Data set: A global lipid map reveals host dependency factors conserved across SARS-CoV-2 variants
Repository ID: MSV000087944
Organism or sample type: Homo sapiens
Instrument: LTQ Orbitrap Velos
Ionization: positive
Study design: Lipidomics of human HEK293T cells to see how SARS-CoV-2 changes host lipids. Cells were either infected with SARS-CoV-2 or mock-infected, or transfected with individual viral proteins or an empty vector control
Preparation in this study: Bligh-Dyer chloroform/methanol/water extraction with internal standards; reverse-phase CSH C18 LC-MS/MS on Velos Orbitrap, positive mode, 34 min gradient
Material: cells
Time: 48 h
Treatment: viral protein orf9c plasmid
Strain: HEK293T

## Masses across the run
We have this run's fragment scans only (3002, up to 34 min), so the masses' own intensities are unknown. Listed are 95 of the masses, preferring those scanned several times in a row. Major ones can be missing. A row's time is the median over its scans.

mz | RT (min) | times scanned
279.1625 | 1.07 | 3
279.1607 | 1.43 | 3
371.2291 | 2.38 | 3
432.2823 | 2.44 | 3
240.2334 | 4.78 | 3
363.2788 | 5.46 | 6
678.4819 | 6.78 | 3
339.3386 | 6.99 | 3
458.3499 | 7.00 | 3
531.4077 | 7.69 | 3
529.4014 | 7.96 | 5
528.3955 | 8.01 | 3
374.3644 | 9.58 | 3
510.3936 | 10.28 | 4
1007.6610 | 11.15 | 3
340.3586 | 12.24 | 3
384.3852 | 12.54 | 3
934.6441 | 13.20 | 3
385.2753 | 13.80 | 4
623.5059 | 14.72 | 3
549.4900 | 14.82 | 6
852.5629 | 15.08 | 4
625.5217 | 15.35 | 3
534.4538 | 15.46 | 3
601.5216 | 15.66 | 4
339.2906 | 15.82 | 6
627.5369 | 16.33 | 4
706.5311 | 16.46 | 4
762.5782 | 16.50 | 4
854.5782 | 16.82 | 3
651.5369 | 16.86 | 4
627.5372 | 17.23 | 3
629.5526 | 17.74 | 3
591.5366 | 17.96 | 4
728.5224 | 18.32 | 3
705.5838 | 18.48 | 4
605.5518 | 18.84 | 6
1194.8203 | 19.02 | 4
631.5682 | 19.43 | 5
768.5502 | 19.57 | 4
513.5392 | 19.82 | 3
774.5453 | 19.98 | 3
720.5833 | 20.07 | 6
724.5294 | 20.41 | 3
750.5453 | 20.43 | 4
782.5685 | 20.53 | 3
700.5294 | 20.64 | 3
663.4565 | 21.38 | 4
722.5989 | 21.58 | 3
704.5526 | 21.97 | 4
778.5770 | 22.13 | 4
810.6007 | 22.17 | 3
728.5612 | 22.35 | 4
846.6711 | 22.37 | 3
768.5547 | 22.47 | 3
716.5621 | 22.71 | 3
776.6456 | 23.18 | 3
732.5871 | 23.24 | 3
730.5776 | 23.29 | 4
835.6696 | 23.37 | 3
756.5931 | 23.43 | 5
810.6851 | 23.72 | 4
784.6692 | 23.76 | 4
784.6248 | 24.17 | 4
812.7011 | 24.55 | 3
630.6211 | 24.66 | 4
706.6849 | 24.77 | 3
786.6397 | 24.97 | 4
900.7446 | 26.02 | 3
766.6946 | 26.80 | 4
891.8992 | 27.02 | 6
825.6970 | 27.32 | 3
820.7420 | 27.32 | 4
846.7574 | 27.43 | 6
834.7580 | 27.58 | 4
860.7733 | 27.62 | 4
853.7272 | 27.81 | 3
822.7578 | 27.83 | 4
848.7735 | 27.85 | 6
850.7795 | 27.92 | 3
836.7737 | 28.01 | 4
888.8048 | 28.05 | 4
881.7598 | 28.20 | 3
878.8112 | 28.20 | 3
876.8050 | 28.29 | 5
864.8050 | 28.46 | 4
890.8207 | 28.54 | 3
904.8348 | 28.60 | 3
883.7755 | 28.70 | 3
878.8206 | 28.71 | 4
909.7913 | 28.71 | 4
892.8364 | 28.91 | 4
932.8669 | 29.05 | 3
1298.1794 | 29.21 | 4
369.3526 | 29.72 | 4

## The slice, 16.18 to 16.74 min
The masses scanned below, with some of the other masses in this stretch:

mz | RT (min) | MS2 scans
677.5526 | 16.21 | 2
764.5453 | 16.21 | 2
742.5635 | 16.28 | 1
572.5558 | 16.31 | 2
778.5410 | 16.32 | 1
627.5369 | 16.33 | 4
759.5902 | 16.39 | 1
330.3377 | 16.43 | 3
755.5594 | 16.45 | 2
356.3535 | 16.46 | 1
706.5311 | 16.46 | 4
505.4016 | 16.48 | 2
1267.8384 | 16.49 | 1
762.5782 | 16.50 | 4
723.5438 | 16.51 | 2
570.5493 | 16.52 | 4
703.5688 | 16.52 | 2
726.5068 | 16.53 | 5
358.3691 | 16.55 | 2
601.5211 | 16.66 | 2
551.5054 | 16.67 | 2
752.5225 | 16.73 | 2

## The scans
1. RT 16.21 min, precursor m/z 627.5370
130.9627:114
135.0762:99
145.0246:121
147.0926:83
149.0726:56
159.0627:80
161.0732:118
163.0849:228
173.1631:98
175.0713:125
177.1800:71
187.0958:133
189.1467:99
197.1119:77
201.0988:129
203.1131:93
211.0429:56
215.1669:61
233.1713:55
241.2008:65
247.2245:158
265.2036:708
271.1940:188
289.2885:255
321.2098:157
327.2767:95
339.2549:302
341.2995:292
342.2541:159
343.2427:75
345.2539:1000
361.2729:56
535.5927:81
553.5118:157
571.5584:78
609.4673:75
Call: The ion is C41H71O4+. This scan alone may not settle the call. Some main peaks are unassigned, so the spectrum may be mixed.

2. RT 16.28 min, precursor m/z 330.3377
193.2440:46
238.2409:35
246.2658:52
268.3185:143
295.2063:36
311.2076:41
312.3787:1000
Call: Best ion formula, uncertain: C20H44NO2+. Some main peaks are unassigned, so the spectrum may be mixed.

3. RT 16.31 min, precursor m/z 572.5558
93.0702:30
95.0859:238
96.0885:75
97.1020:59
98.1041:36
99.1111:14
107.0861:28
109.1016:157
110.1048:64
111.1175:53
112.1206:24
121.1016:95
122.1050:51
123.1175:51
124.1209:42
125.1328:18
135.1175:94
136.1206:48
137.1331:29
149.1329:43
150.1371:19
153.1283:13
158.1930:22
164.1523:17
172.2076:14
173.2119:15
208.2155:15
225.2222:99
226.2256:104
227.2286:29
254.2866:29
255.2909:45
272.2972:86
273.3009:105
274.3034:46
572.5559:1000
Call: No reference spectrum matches. No formula scored well. Low-mass fragments fit 153.1283 C10H17O+, 149.1329 C11H17+, 137.1331 C10H17+, 135.1175 C10H15+, 125.1328 C9H17+, 123.1175 C9H15+, 121.1016 C9H13+, 111.1175 C8H15+, 109.1016 C8H13+, 107.0861 C8H11+, 97.1020 C7H13+, 95.0859 C7H11+, 93.0702 C7H9+.

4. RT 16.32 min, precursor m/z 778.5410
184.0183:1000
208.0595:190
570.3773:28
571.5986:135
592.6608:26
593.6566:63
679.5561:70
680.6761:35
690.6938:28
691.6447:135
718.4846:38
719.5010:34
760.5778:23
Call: Best ion formula, uncertain: C44H77NO8P+. Some main peaks are unassigned, so the spectrum may be mixed.

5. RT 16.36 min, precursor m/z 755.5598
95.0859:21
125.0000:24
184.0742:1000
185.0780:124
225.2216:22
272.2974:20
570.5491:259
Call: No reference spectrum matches. Ranked ion formulas (unconfirmed): C45H75N2O7+ 0.24.

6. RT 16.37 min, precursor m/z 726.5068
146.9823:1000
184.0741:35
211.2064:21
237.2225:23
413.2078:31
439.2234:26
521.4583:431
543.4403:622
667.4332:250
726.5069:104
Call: C38H74NNaO8P+; most likely C38H74NO8P as [M+Na]+. No structure assigned. Confidence 0.87. Likely class: Glycerophospholipids.
Fragment ions:
726.5069 C38H74NNaO8P+ precursor
667.4332 C35H65NaO8P+ (loss of C3H9N)
543.4403 C33H60NaO4+
146.9823 C2H5NaO4P+

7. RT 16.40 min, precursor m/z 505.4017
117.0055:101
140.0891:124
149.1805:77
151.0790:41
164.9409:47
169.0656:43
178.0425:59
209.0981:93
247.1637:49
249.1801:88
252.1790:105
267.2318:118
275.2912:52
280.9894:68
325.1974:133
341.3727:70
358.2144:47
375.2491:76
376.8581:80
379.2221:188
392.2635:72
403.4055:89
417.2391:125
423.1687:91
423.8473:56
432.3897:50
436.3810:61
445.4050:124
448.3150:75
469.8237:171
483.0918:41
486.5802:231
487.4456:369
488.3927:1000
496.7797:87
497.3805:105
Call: Best ion formula, uncertain: C30H53N2O4+. This scan alone may not settle the call.

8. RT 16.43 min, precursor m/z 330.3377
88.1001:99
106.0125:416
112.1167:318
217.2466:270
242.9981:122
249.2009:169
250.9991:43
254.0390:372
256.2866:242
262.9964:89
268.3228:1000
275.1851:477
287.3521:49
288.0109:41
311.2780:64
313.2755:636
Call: Best ion formula, uncertain: C20H44NO2+. Some main peaks are unassigned, so the spectrum may be mixed.

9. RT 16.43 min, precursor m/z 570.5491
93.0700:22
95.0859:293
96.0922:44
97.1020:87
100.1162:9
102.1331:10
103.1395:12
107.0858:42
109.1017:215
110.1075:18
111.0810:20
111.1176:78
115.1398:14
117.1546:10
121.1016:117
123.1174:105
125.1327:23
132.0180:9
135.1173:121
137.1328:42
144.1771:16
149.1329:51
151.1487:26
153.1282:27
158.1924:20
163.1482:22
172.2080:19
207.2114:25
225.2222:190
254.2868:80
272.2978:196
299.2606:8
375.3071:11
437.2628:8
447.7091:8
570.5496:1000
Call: Best ion formula, uncertain: C35H72NO4+. This scan alone may not settle the call. Confidence 0.62.
Fragment ions:
570.5496 C35H72NO4+ precursor
225.2222 C15H29O+
207.2114 C15H27+
163.1482 C12H19+
153.1282 C10H17O+
151.1487 C11H19+
149.1329 C11H17+
137.1328 C10H17+
135.1173 C10H15+
125.1327 C9H17+
123.1174 C9H15+
121.1016 C9H13+
111.1176 C8H15+
111.0810 C7H11O+
109.1017 C8H13+
107.0858 C8H11+
97.1020 C7H13+
95.0859 C7H11+
93.0700 C7H9+

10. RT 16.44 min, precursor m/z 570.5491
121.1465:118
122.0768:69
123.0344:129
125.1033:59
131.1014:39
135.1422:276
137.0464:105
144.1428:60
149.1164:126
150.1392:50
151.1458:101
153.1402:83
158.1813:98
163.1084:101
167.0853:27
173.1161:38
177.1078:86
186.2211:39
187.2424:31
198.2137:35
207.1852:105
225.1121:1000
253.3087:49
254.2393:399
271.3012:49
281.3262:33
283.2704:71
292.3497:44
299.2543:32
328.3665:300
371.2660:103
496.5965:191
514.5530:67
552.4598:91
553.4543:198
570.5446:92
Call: Best ion formula, uncertain: C35H72NO4+. This scan alone may not settle the call. Some main peaks are unassigned, so the spectrum may be mixed.

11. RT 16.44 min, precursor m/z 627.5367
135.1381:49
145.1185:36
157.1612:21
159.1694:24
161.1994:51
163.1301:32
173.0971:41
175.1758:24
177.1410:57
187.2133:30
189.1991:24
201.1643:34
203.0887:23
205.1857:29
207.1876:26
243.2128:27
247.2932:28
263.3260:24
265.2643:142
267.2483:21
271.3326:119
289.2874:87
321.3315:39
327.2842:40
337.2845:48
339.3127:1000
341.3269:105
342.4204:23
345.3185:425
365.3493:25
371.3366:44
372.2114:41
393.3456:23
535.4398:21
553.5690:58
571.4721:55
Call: The ion is C41H71O4+. This scan alone may not settle the call. Some main peaks are unassigned, so the spectrum may be mixed.

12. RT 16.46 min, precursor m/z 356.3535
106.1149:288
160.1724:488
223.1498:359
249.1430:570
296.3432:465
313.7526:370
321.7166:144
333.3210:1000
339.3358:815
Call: The ion is C22H46NO2+. Some main peaks are unassigned, so the spectrum may be mixed.

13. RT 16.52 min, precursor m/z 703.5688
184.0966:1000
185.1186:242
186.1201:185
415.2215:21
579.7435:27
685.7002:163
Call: Best ion formula, uncertain: C47H75O4+. This scan alone may not settle the call. Some main peaks are unassigned, so the spectrum may be mixed.

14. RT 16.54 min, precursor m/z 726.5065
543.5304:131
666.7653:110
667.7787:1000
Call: Best ion formula, uncertain: C38H74NNaO8P+. This scan alone may not settle the call. Some main peaks are unassigned, so the spectrum may be mixed.

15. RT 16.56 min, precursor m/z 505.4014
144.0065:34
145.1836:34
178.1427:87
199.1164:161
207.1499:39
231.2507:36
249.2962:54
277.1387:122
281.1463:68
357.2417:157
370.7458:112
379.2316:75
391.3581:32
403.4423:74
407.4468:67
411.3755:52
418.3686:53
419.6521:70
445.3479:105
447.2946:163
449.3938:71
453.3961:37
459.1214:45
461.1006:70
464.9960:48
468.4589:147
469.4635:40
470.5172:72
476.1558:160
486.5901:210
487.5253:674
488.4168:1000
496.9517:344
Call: Best ion formula, uncertain: C30H53N2O4+. This scan alone may not settle the call.

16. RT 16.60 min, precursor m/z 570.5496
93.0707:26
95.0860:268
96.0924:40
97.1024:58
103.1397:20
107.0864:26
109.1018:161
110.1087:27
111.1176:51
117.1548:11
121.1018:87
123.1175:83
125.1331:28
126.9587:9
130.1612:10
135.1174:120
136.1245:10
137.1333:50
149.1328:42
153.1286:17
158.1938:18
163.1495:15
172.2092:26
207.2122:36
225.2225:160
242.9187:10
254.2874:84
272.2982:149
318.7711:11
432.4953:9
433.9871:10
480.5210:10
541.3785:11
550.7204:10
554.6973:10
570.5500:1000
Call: Best ion formula, uncertain: C35H72NO4+. This scan alone may not settle the call. Confidence 0.72.
Fragment ions:
570.5500 C35H72NO4+ precursor
225.2225 C15H29O+
207.2122 C15H27+
163.1495 C12H19+
153.1286 C10H17O+
149.1328 C11H17+
137.1333 C10H17+
135.1174 C10H15+
125.1331 C9H17+
123.1175 C9H15+
121.1018 C9H13+
111.1176 C8H15+
109.1018 C8H13+
107.0864 C8H11+
97.1024 C7H13+
95.0860 C7H11+
93.0707 C7H9+

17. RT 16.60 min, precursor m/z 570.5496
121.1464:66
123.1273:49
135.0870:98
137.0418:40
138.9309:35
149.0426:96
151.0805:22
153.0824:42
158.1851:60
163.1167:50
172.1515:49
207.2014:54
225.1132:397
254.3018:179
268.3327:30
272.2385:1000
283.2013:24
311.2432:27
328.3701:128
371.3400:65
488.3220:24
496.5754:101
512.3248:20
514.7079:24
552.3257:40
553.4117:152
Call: Best ion formula, uncertain: C35H72NO4+. This scan alone may not settle the call. Confidence 0.74.
Fragment ions:
272.2385 C19H30N+

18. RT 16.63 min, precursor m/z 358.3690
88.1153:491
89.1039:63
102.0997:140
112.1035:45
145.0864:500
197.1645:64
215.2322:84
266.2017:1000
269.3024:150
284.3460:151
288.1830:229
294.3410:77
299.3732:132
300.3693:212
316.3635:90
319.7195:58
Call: Best ion formula, uncertain: C22H48NO2+.

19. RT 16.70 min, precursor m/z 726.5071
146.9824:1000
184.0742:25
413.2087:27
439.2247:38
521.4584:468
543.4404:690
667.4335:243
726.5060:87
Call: C38H74NNaO8P+; most likely C38H74NO8P as [M+Na]+. No structure assigned. Confidence 0.87.
Fragment ions:
726.5060 C38H74NNaO8P+ precursor
667.4335 C35H65NaO8P+ (loss of C3H9N)
543.4404 C33H60NaO4+
521.4584 C33H61O4+
146.9824 C2H5NaO4P+

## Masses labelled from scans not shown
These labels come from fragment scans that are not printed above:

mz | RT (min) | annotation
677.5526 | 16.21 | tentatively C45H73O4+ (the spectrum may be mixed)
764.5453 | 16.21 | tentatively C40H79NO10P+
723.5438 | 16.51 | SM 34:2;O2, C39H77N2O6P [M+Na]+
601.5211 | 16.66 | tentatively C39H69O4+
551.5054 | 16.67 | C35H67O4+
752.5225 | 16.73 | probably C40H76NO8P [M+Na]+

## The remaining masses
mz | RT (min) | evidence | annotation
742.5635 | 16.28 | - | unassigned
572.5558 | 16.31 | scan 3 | unassigned
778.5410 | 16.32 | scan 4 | tentatively C44H77NO8P+ (the spectrum may be mixed)
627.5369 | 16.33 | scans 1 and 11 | probably C41H71O4+ (the spectrum may be mixed)
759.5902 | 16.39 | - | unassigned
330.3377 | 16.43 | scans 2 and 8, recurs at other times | tentatively C20H44NO2+ (the spectrum may be mixed) (perhaps background, or a peak's tail)
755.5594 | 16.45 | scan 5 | unassigned
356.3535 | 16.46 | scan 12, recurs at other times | probably C22H46NO2+ (the spectrum may be mixed) (perhaps background, or a peak's tail)
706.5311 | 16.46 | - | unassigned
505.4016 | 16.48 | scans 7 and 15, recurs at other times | tentatively C30H53N2O4+ (perhaps background, or a peak's tail)
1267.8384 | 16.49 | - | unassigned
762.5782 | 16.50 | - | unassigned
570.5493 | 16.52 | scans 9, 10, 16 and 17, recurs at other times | tentatively C35H72NO4+ (perhaps background, or a peak's tail)
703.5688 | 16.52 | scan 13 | tentatively C47H75O4+ (the spectrum may be mixed)
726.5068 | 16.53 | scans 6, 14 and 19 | probably C38H74NO8P [M+Na]+
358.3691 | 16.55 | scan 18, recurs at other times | tentatively C22H48NO2+ (perhaps background, or a peak's tail)